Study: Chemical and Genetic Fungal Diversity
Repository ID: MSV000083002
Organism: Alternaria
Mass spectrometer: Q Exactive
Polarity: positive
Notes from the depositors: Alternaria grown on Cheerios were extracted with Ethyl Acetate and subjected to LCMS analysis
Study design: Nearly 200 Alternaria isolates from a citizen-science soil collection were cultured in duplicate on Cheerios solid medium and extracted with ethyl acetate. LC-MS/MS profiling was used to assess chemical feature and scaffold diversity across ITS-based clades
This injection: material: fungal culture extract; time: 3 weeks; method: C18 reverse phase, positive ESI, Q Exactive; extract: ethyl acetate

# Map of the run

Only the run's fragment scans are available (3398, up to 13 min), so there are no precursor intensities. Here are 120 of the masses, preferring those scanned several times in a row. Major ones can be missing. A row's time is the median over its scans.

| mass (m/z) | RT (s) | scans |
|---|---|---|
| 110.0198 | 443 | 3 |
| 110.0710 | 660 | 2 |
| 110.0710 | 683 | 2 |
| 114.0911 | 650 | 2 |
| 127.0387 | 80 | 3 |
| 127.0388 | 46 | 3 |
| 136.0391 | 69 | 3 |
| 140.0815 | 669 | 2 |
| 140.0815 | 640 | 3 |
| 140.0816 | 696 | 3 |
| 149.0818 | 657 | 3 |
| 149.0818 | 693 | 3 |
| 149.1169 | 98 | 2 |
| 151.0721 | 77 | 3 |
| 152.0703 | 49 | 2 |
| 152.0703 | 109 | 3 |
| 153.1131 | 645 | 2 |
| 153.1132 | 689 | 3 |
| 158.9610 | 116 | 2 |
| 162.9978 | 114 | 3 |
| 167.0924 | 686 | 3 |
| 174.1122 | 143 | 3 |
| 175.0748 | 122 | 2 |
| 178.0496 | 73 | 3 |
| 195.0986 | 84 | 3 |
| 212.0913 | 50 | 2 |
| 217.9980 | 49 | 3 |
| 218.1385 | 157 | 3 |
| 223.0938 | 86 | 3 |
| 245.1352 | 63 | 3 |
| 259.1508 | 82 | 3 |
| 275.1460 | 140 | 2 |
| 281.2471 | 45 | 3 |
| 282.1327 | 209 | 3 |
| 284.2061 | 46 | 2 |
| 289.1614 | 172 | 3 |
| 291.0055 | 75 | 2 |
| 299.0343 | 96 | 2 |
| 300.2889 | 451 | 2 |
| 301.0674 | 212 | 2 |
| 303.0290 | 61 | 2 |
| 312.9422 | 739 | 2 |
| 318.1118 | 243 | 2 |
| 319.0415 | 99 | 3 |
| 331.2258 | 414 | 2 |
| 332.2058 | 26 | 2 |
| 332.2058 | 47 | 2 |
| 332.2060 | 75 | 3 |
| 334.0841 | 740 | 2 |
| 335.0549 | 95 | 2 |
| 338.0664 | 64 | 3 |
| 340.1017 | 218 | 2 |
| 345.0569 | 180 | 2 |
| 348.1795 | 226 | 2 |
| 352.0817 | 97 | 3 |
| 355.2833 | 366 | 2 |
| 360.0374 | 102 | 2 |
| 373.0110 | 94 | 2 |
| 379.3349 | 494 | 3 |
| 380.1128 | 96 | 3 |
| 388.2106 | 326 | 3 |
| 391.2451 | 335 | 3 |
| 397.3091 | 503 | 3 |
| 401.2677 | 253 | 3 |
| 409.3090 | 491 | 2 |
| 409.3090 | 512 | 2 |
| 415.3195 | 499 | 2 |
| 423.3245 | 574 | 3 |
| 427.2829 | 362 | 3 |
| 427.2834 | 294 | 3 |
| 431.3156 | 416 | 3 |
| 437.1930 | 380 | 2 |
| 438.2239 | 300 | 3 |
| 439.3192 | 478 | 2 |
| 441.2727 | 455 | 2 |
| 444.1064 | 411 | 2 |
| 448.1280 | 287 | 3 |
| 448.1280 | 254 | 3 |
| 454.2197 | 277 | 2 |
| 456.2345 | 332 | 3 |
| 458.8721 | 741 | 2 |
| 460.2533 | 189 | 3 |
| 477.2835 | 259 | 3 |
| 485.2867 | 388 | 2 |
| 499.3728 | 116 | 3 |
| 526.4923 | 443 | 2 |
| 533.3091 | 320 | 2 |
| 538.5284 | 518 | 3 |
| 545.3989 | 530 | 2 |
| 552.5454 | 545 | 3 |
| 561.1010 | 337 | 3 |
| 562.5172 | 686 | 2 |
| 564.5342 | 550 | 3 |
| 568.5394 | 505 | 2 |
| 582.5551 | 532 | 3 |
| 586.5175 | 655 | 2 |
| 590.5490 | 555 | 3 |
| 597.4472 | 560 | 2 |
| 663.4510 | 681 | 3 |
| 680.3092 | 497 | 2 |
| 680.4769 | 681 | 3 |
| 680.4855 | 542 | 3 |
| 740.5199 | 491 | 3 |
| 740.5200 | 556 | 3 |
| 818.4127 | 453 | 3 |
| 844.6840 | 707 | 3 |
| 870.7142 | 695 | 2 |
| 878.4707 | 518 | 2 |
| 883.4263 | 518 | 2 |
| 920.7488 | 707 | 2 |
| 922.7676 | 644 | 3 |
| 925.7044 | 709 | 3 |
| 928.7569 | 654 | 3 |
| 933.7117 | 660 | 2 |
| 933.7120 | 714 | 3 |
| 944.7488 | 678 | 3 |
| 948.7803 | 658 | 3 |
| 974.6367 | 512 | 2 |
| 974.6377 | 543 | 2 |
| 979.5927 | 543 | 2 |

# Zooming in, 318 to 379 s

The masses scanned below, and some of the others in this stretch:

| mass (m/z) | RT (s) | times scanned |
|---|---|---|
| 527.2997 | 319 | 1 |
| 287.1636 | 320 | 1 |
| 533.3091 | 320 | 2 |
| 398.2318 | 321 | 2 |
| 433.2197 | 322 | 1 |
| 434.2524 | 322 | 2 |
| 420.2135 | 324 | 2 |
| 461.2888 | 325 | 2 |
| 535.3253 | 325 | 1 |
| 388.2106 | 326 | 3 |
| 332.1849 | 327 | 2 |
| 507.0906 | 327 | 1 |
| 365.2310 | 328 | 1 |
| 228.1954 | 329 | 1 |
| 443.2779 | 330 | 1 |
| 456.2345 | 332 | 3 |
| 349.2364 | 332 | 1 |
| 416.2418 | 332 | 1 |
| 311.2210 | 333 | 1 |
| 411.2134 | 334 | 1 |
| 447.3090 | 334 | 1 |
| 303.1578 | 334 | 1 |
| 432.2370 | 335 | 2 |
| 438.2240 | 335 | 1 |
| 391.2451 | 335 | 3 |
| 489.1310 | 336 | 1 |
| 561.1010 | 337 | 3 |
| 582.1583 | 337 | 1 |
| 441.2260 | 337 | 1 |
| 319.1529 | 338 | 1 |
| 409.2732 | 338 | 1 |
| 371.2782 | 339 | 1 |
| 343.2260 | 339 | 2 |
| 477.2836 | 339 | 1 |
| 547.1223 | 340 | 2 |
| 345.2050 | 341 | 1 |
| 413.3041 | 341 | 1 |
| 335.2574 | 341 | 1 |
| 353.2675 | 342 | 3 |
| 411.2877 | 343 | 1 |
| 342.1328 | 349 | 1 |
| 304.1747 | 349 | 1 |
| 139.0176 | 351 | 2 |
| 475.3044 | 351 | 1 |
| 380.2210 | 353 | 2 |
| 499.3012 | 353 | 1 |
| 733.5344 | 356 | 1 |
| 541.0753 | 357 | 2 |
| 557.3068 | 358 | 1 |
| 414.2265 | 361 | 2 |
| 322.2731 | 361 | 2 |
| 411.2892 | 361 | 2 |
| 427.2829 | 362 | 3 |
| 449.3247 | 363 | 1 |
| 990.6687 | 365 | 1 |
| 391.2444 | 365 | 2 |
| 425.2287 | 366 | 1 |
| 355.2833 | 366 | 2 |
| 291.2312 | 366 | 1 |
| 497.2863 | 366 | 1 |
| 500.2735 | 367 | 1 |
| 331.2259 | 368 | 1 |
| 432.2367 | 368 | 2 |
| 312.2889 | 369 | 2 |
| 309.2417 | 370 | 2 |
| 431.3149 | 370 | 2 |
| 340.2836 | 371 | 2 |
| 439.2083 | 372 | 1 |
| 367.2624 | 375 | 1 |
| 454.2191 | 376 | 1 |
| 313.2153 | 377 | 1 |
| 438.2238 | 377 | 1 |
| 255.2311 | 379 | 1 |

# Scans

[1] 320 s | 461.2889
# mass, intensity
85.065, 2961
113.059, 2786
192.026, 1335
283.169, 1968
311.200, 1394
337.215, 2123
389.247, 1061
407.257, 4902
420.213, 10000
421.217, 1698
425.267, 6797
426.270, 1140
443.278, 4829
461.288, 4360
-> C27H41O6+; most likely C27H40O6 as [M+H]+. No structure assigned. Estimated probability 0.80.
Assigned peaks:
461.288: C27H41O6+ (precursor)
443.278: C27H39O5+ (H2O lost)
425.267: C27H37O4+ (2 H2O lost)
407.257: C27H35O3+ (3 H2O lost)
389.247: C27H33O2+
311.200: C21H27O2+
283.169: C19H23O2+
113.059: C6H9O2+
85.065: C5H9O+

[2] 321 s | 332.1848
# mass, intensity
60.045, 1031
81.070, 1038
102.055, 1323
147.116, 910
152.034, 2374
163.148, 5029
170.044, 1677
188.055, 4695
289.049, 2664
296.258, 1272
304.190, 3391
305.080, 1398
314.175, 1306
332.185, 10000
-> The ion is C19H26NO4+. Estimated probability 1.00.
Assigned peaks:
332.185: C19H26NO4+ (precursor)
314.175: C19H24NO3+ (H2O lost)
304.190: C18H26NO3+ (CO lost)
170.044: C7H8NO4+
163.148: C12H19+
152.034: C7H6NO3+
147.116: C11H15+
102.055: C4H8NO2+
81.070: C6H9+
60.045: C2H6NO+

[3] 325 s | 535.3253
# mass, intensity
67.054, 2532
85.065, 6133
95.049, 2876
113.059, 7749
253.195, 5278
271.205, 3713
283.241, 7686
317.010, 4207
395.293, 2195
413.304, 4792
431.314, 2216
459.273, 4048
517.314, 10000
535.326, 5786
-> The ion is C30H47O8+. Estimated probability 0.99. Class: Steroids and steroid derivatives.
Assigned peaks:
535.326: C30H47O8+ (precursor)
517.314: C30H45O7+ (H2O lost)
459.273: C27H39O6+ (C3H8O2 lost)
431.314: C27H43O4+
413.304: C27H41O3+
395.293: C27H39O2+
283.241: C21H31+
271.205: C19H27O+
253.195: C19H25+
113.059: C6H9O2+
95.049: C6H7O+
85.065: C5H9O+
67.054: C5H7+

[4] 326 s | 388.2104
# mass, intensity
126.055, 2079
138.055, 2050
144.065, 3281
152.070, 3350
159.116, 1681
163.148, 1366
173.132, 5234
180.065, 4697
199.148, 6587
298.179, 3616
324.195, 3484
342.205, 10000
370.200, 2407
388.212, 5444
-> The ion is C22H30NO5+. Estimated probability 1.00.
Assigned peaks:
388.212: C22H30NO5+ (precursor)
370.200: C22H28NO4+ (H2O lost)
342.205: C21H28NO3+ (CH2O2 lost)
324.195: C21H26NO2+ (CH2O2 + H2O lost)
298.179: C19H24NO2+ (C3H6O3 lost)
199.148: C15H19+
180.065: C9H10NO3+
173.132: C13H17+
163.148: C12H19+
159.116: C12H15+
152.070: C8H10NO2+
144.065: C6H10NO3+
138.055: C7H8NO2+
126.055: C6H8NO2+

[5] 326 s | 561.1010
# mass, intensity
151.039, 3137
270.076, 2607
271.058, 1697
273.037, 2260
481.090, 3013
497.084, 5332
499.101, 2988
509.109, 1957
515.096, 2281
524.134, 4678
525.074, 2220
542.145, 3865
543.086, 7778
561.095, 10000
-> Losses from the precursor: CH2O2 to 515.096, CH2O2 + H2O to 497.084.

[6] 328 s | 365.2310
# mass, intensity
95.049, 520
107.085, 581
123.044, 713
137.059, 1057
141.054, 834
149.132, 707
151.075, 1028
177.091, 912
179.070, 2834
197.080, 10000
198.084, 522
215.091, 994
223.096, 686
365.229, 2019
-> The ion is C21H33O5+. Estimated probability 1.00.
Assigned peaks:
365.229: C21H33O5+ (precursor)
223.096: C12H15O4+
215.091: C10H15O5+
197.080: C10H13O4+
179.070: C10H11O3+
177.091: C11H13O2+
151.075: C9H11O2+
149.132: C11H17+
141.054: C7H9O3+
137.059: C8H9O2+
123.044: C7H7O2+
107.085: C8H11+
95.049: C6H7O+

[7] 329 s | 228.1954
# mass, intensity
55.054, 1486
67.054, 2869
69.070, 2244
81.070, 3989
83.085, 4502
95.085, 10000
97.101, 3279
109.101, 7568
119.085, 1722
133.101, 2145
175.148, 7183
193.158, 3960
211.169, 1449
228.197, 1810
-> The ion is C13H26NO2+. Estimated probability 1.00. Class: Fatty Acyls.
Assigned peaks:
228.197: C13H26NO2+ (precursor)
211.169: C13H23O2+ (NH3 lost)
193.158: C13H21O+ (H2O + NH3 lost)
175.148: C13H19+ (2 H2O + NH3 lost)
133.101: C10H13+
119.085: C9H11+
109.101: C8H13+
97.101: C7H13+
95.085: C7H11+
83.085: C6H11+
81.070: C6H9+
69.070: C5H9+
67.054: C5H7+
55.054: C4H7+

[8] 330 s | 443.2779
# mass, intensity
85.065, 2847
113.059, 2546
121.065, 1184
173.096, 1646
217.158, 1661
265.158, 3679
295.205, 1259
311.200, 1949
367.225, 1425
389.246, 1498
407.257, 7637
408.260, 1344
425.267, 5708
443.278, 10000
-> The ion is C27H39O5+. Estimated probability 1.00.
Assigned peaks:
443.278: C27H39O5+ (precursor)
425.267: C27H37O4+ (H2O lost)
407.257: C27H35O3+ (2 H2O lost)
389.246: C27H33O2+ (3 H2O lost)
367.225: C24H31O3+ (C3H8O2 lost)
311.200: C21H27O2+
295.205: C21H27O+
265.158: C19H21O+
217.158: C15H21O+
173.096: C12H13O+
121.065: C8H9O+
113.059: C6H9O2+
85.065: C5H9O+

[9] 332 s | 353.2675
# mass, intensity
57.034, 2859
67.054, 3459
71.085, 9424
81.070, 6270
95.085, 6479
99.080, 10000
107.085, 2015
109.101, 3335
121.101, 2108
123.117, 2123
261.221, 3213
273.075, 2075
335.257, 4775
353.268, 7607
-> The ion is C21H37O4+. Estimated probability 1.00.
Assigned peaks:
353.268: C21H37O4+ (precursor)
335.257: C21H35O3+ (H2O lost)
261.221: C18H29O+ (C3H8O3 lost)
123.117: C9H15+
109.101: C8H13+
107.085: C8H11+
99.080: C6H11O+
95.085: C7H11+
81.070: C6H9+
71.085: C5H11+
67.054: C5H7+
57.034: C3H5O+

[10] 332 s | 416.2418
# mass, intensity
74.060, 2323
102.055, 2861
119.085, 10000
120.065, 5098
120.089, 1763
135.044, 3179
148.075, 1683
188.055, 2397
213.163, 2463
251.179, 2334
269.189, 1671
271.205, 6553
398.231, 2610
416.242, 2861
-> The ion is C24H34NO5+. Estimated probability 0.99.
Assigned peaks:
416.242: C24H34NO5+ (precursor)
398.231: C24H32NO4+ (H2O lost)
271.205: C19H27O+
269.189: C19H25O+
251.179: C19H23+
213.163: C16H21+
188.055: C7H10NO5+
148.075: C9H10NO+
135.044: C8H7O2+
120.065: C4H10NO3+
119.085: C9H11+
102.055: C4H8NO2+
74.060: C3H8NO+

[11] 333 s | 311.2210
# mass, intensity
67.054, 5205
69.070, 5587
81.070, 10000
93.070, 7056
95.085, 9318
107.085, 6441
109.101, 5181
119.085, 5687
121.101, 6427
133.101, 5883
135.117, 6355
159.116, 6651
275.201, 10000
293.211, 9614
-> The ion is C18H31O4+. Estimated probability 1.00.
Assigned peaks:
293.211: C18H29O3+ (H2O lost)
275.201: C18H27O2+ (2 H2O lost)
159.116: C12H15+
135.117: C10H15+
133.101: C10H13+
119.085: C9H11+
109.101: C8H13+
107.085: C8H11+
95.085: C7H11+
93.070: C7H9+
81.070: C6H9+
69.070: C5H9+
67.054: C5H7+

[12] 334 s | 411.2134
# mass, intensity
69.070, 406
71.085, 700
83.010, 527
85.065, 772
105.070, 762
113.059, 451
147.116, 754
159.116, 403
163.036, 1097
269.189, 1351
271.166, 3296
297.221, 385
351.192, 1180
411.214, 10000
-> C23H32NaO5+; most likely C23H32O5 as [M+Na]+. No structure assigned. Estimated probability 0.91.
Assigned peaks:
411.214: C23H32NaO5+ (precursor)
351.192: C21H28NaO3+ (C2H4O2 lost)
297.221: C21H29O+
271.166: C16H24NaO2+
269.189: C19H25O+
163.036: C7H8NaO3+
159.116: C12H15+
147.116: C11H15+
113.059: C6H9O2+
105.070: C8H9+
85.065: C5H9O+
83.010: C2H4NaO2+
71.085: C5H11+
69.070: C5H9+

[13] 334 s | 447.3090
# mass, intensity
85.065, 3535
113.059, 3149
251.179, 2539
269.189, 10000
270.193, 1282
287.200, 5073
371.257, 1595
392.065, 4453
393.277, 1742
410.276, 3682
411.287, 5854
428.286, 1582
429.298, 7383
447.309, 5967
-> The ion is C27H43O5+. Estimated probability 1.00. Class: Steroids and steroid derivatives.
Assigned peaks:
447.309: C27H43O5+ (precursor)
429.298: C27H41O4+ (H2O lost)
411.287: C27H39O3+ (2 H2O lost)
393.277: C27H37O2+ (3 H2O lost)
371.257: C24H35O3+ (C3H8O2 lost)
287.200: C19H27O2+
269.189: C19H25O+
113.059: C6H9O2+
85.065: C5H9O+

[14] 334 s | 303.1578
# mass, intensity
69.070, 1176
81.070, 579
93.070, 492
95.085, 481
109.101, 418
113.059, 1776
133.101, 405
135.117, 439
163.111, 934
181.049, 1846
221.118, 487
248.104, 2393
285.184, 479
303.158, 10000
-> Best ion formula, uncertain: C18H23O4+. Estimated probability 0.84.
Assigned peaks:
303.158: C18H23O4+ (precursor)
248.104: C14H16O4+•
181.049: C9H9O4+
163.111: C11H15O+
135.117: C10H15+
133.101: C10H13+
113.059: C6H9O2+
109.101: C8H13+
95.085: C7H11+
93.070: C7H9+
81.070: C6H9+
69.070: C5H9+

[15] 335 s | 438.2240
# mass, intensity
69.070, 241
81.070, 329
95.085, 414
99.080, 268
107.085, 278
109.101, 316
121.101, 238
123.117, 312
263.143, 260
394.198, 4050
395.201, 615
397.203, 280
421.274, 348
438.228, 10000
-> By mass alone: 123.117 C9H15+, 109.101 C8H13+, 107.085 C8H11+, 99.080 C6H11O+, 95.085 C7H11+, 81.070 C6H9+, 69.070 C5H9+.

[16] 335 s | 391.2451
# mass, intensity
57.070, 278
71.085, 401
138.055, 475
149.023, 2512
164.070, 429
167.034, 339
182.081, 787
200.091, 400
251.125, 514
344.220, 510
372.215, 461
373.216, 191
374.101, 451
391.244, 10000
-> Best ion formula, uncertain: C21H36NaO5+. This scan alone may not settle the call. Estimated probability 0.74.
Assigned peaks:
391.244: C21H36NaO5+ (precursor)
251.125: C12H20NaO4+
167.034: C8H7O4+
149.023: C8H5O3+
71.085: C5H11+
57.070: C4H9+

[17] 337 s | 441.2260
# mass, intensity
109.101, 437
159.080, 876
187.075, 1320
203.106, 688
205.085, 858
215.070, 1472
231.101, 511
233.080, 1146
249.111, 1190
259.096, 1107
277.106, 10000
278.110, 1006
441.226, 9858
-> The ion is C26H33O6+. Estimated probability 0.97.
Assigned peaks:
441.226: C26H33O6+ (precursor)
277.106: C15H17O5+
259.096: C15H15O4+
249.111: C14H17O4+
233.080: C13H13O4+
231.101: C14H15O3+
215.070: C13H11O3+
205.085: C12H13O3+
203.106: C13H15O2+
187.075: C12H11O2+
159.080: C11H11O+
109.101: C8H13+

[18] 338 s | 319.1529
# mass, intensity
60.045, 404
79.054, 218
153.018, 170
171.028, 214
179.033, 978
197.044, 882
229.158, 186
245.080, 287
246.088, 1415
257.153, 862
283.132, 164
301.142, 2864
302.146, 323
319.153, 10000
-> C18H23O5+; most likely C18H22O5 as [M+H]+. No structure assigned. Estimated probability 0.94.
Assigned peaks:
319.153: C18H23O5+ (precursor)
301.142: C18H21O4+ (H2O lost)
283.132: C18H19O3+ (2 H2O lost)
257.153: C17H21O2+ (CH2O3 lost)
246.088: C14H14O4+•
245.080: C14H13O4+ (C4H10O lost)
229.158: C16H21O+ (C2H2O4 lost)
197.044: C9H9O5+
179.033: C9H7O4+
171.028: C7H7O5+
153.018: C7H5O4+
79.054: C6H7+

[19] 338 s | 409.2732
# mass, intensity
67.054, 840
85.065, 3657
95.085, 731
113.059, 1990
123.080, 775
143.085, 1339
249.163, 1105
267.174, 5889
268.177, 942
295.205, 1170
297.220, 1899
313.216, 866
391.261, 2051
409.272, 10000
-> Best ion formula, uncertain: C27H37O3+. Estimated probability 0.55.
Assigned peaks:
409.272: C27H37O3+ (precursor)
391.261: C27H35O2+ (H2O lost)
313.216: C21H29O2+ (C6H8O lost)
297.220: C21H29O+
295.205: C21H27O+
267.174: C19H23O+
249.163: C19H21+
143.085: C11H11+
123.080: C8H11O+
113.059: C6H9O2+
95.085: C7H11+
85.065: C5H9O+
67.054: C5H7+

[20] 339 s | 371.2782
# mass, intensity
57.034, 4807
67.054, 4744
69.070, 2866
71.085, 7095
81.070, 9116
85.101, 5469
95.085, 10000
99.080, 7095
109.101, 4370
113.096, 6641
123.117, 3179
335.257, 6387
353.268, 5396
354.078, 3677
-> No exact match. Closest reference: FA 18:1;O2 ([M+H]+ 315.2530), shifted by +56.0262 (+C3H4O). So [M+H]+ of C21H38O5. Treat the relationship as a lead only.
Assigned peaks:
335.257: C21H35O3+ (2 H2O lost)
123.117: C9H15+
113.096: C7H13O+
109.101: C8H13+
99.080: C6H11O+
95.085: C7H11+
85.101: C6H13+
81.070: C6H9+
71.085: C5H11+
69.070: C5H9+
67.054: C5H7+

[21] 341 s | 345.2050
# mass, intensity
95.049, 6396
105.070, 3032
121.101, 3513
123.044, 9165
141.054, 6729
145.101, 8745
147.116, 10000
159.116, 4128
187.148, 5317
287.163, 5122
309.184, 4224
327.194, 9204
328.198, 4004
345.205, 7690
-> The ion is C21H29O4+. Estimated probability 1.00.
Assigned peaks:
345.205: C21H29O4+ (precursor)
327.194: C21H27O3+ (H2O lost)
309.184: C21H25O2+ (2 H2O lost)
287.163: C18H23O3+ (C3H6O lost)
187.148: C14H19+
159.116: C12H15+
147.116: C11H15+
145.101: C11H13+
141.054: C7H9O3+
123.044: C7H7O2+
105.070: C8H9+
95.049: C6H7O+

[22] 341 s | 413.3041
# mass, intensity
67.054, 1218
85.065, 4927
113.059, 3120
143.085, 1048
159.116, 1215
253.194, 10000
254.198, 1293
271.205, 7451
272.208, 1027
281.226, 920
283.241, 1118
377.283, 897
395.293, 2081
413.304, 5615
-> The ion is C27H41O3+. Estimated probability 0.99. Class: Steroids and steroid derivatives.
Assigned peaks:
413.304: C27H41O3+ (precursor)
395.293: C27H39O2+ (H2O lost)
377.283: C27H37O+ (2 H2O lost)
283.241: C21H31+
281.226: C21H29+
271.205: C19H27O+
253.194: C19H25+
159.116: C12H15+
143.085: C11H11+
113.059: C6H9O2+
85.065: C5H9O+
67.054: C5H7+

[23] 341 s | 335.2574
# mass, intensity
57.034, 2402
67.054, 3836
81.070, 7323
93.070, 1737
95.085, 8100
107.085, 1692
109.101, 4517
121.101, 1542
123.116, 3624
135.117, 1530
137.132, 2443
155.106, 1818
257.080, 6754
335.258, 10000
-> Comes out with scan 20, and the two masses fit one molecule, C21H38O5, as [M+H]+ there and [M+H-2H2O]+ here. So this ion is probably C21H35O3+.
Assigned peaks:
335.258: C21H35O3+ (precursor)
155.106: C9H15O2+
137.132: C10H17+
135.117: C10H15+
123.116: C9H15+
109.101: C8H13+
107.085: C8H11+
95.085: C7H11+
93.070: C7H9+
81.070: C6H9+
67.054: C5H7+
57.034: C3H5O+

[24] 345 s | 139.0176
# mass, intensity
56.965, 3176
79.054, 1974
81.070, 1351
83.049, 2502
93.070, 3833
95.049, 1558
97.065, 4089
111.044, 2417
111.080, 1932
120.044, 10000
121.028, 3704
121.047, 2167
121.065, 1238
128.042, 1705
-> Likely calcium adduct ion: CaC4H7N2O+. This scan alone may not settle the call. Estimated probability 0.77.

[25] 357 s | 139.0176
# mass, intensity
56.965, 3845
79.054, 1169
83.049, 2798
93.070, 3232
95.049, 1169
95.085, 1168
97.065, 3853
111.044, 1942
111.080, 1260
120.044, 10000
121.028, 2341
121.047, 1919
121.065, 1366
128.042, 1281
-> Unknown.

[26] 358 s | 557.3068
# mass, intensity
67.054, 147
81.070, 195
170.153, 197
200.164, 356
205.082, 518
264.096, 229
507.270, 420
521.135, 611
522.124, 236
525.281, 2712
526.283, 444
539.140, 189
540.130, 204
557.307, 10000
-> The ion is C30H46NaO8+. Estimated probability 0.95.
Assigned peaks:
557.307: C30H46NaO8+ (precursor)
525.281: C29H42NaO7+ (CH4O lost)
205.082: C10H14NaO3+
81.070: C6H9+
67.054: C5H7+

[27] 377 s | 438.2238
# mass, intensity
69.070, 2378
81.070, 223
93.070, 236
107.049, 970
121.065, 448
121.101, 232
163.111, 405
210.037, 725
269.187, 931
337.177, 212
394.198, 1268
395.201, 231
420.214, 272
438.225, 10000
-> C24H33NNaO5+; most likely C24H33NO5 as [M+Na]+. No structure assigned. Estimated probability 0.99.
Assigned peaks:
438.225: C24H33NNaO5+ (precursor)
420.214: C24H31NNaO4+ (H2O lost)
394.198: C22H29NNaO4+ (C2H4O lost)
337.177: C20H26NaO3+
269.187: C17H26NaO+
210.037: C7H9NNaO5+
163.111: C11H15O+
121.065: C8H9O+
107.049: C7H7O+
93.070: C7H9+
81.070: C6H9+
69.070: C5H9+

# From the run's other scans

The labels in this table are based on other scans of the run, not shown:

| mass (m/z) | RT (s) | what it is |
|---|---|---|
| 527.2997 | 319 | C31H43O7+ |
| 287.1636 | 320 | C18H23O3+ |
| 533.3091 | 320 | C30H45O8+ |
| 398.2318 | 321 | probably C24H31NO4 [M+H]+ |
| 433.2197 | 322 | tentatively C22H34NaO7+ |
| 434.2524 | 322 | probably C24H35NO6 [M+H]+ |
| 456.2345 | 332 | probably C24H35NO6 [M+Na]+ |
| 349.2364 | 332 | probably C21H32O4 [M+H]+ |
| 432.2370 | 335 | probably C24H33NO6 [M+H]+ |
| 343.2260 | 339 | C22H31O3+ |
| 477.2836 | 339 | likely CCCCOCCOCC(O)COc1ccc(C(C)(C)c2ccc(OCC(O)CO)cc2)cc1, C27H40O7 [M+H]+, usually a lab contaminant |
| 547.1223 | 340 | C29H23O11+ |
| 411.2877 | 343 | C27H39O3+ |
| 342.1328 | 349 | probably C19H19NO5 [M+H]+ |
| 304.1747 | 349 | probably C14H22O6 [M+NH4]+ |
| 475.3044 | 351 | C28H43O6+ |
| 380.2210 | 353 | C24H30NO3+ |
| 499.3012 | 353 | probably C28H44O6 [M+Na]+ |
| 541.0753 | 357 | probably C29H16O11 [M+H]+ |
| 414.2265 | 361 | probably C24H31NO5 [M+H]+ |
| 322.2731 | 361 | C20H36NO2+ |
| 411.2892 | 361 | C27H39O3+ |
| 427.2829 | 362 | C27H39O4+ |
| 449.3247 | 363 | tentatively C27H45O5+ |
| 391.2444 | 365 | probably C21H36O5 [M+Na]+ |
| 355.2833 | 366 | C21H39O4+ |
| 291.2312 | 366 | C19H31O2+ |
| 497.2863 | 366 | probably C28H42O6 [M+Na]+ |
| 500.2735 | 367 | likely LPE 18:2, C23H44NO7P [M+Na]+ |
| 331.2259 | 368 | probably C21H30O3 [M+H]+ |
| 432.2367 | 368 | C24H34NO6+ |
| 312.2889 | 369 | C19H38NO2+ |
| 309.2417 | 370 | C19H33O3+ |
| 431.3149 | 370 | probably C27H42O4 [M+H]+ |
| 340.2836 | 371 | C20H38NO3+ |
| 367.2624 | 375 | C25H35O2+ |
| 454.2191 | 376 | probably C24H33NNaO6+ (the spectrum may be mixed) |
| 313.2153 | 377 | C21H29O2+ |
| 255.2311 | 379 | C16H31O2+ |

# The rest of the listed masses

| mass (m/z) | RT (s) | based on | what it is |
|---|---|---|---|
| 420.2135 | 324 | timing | probably [M+Na]+ of the molecule that gives 398.2318 (C24H31NO4) |
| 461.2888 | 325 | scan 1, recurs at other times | probably C27H40O6 [M+H]+ (perhaps background, or a peak's tail) |
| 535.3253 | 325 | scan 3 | C30H47O8+ |
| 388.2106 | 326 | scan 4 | C22H30NO5+ |
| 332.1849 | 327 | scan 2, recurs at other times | C19H26NO4+ (perhaps background, or a peak's tail) |
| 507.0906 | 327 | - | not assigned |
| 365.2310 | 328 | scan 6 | C21H33O5+ |
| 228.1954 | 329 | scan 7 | C13H26NO2+ |
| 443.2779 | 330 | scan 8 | C27H39O5+ |
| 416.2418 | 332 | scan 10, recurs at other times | C24H34NO5+ (perhaps background, or a peak's tail) |
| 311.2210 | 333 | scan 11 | C18H31O4+ |
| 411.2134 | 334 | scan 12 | probably C23H32O5 [M+Na]+ |
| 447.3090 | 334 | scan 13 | C27H43O5+ |
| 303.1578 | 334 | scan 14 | tentatively C18H23O4+ |
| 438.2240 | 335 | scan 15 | not assigned |
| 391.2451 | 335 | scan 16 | tentatively C21H36NaO5+ |
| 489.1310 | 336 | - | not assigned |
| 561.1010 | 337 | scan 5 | not assigned |
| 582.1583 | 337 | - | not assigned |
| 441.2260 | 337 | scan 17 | C26H33O6+ |
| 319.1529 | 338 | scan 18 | probably C18H22O5 [M+H]+ |
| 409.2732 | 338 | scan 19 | tentatively C27H37O3+ |
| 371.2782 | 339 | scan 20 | probably C21H38O5 [M+H]+ |
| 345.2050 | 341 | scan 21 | C21H29O4+ |
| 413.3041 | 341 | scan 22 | C27H41O3+ |
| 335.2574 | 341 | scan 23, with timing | probably [M+H-2H2O]+ of the molecule that gives 371.2782 (C21H38O5) |
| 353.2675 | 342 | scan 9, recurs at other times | C21H37O4+ (perhaps background, or a peak's tail) |
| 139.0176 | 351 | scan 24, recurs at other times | probably a calcium adduct ion (perhaps background, or a peak's tail) |
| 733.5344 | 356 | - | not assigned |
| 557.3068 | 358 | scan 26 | C30H46NaO8+ |
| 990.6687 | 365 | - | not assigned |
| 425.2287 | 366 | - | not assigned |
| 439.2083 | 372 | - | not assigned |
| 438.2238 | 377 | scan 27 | probably C24H33NO5 [M+Na]+ |

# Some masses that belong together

- At 321 s, 2 masses probably come from one molecule, C24H31NO4: 398.2318 [M+H]+ and 420.2135 [M+Na]+.
- At 339 s, 2 masses probably come from one molecule, C21H38O5: 371.2782 [M+H]+ and 335.2574 [M+H-2H2O]+.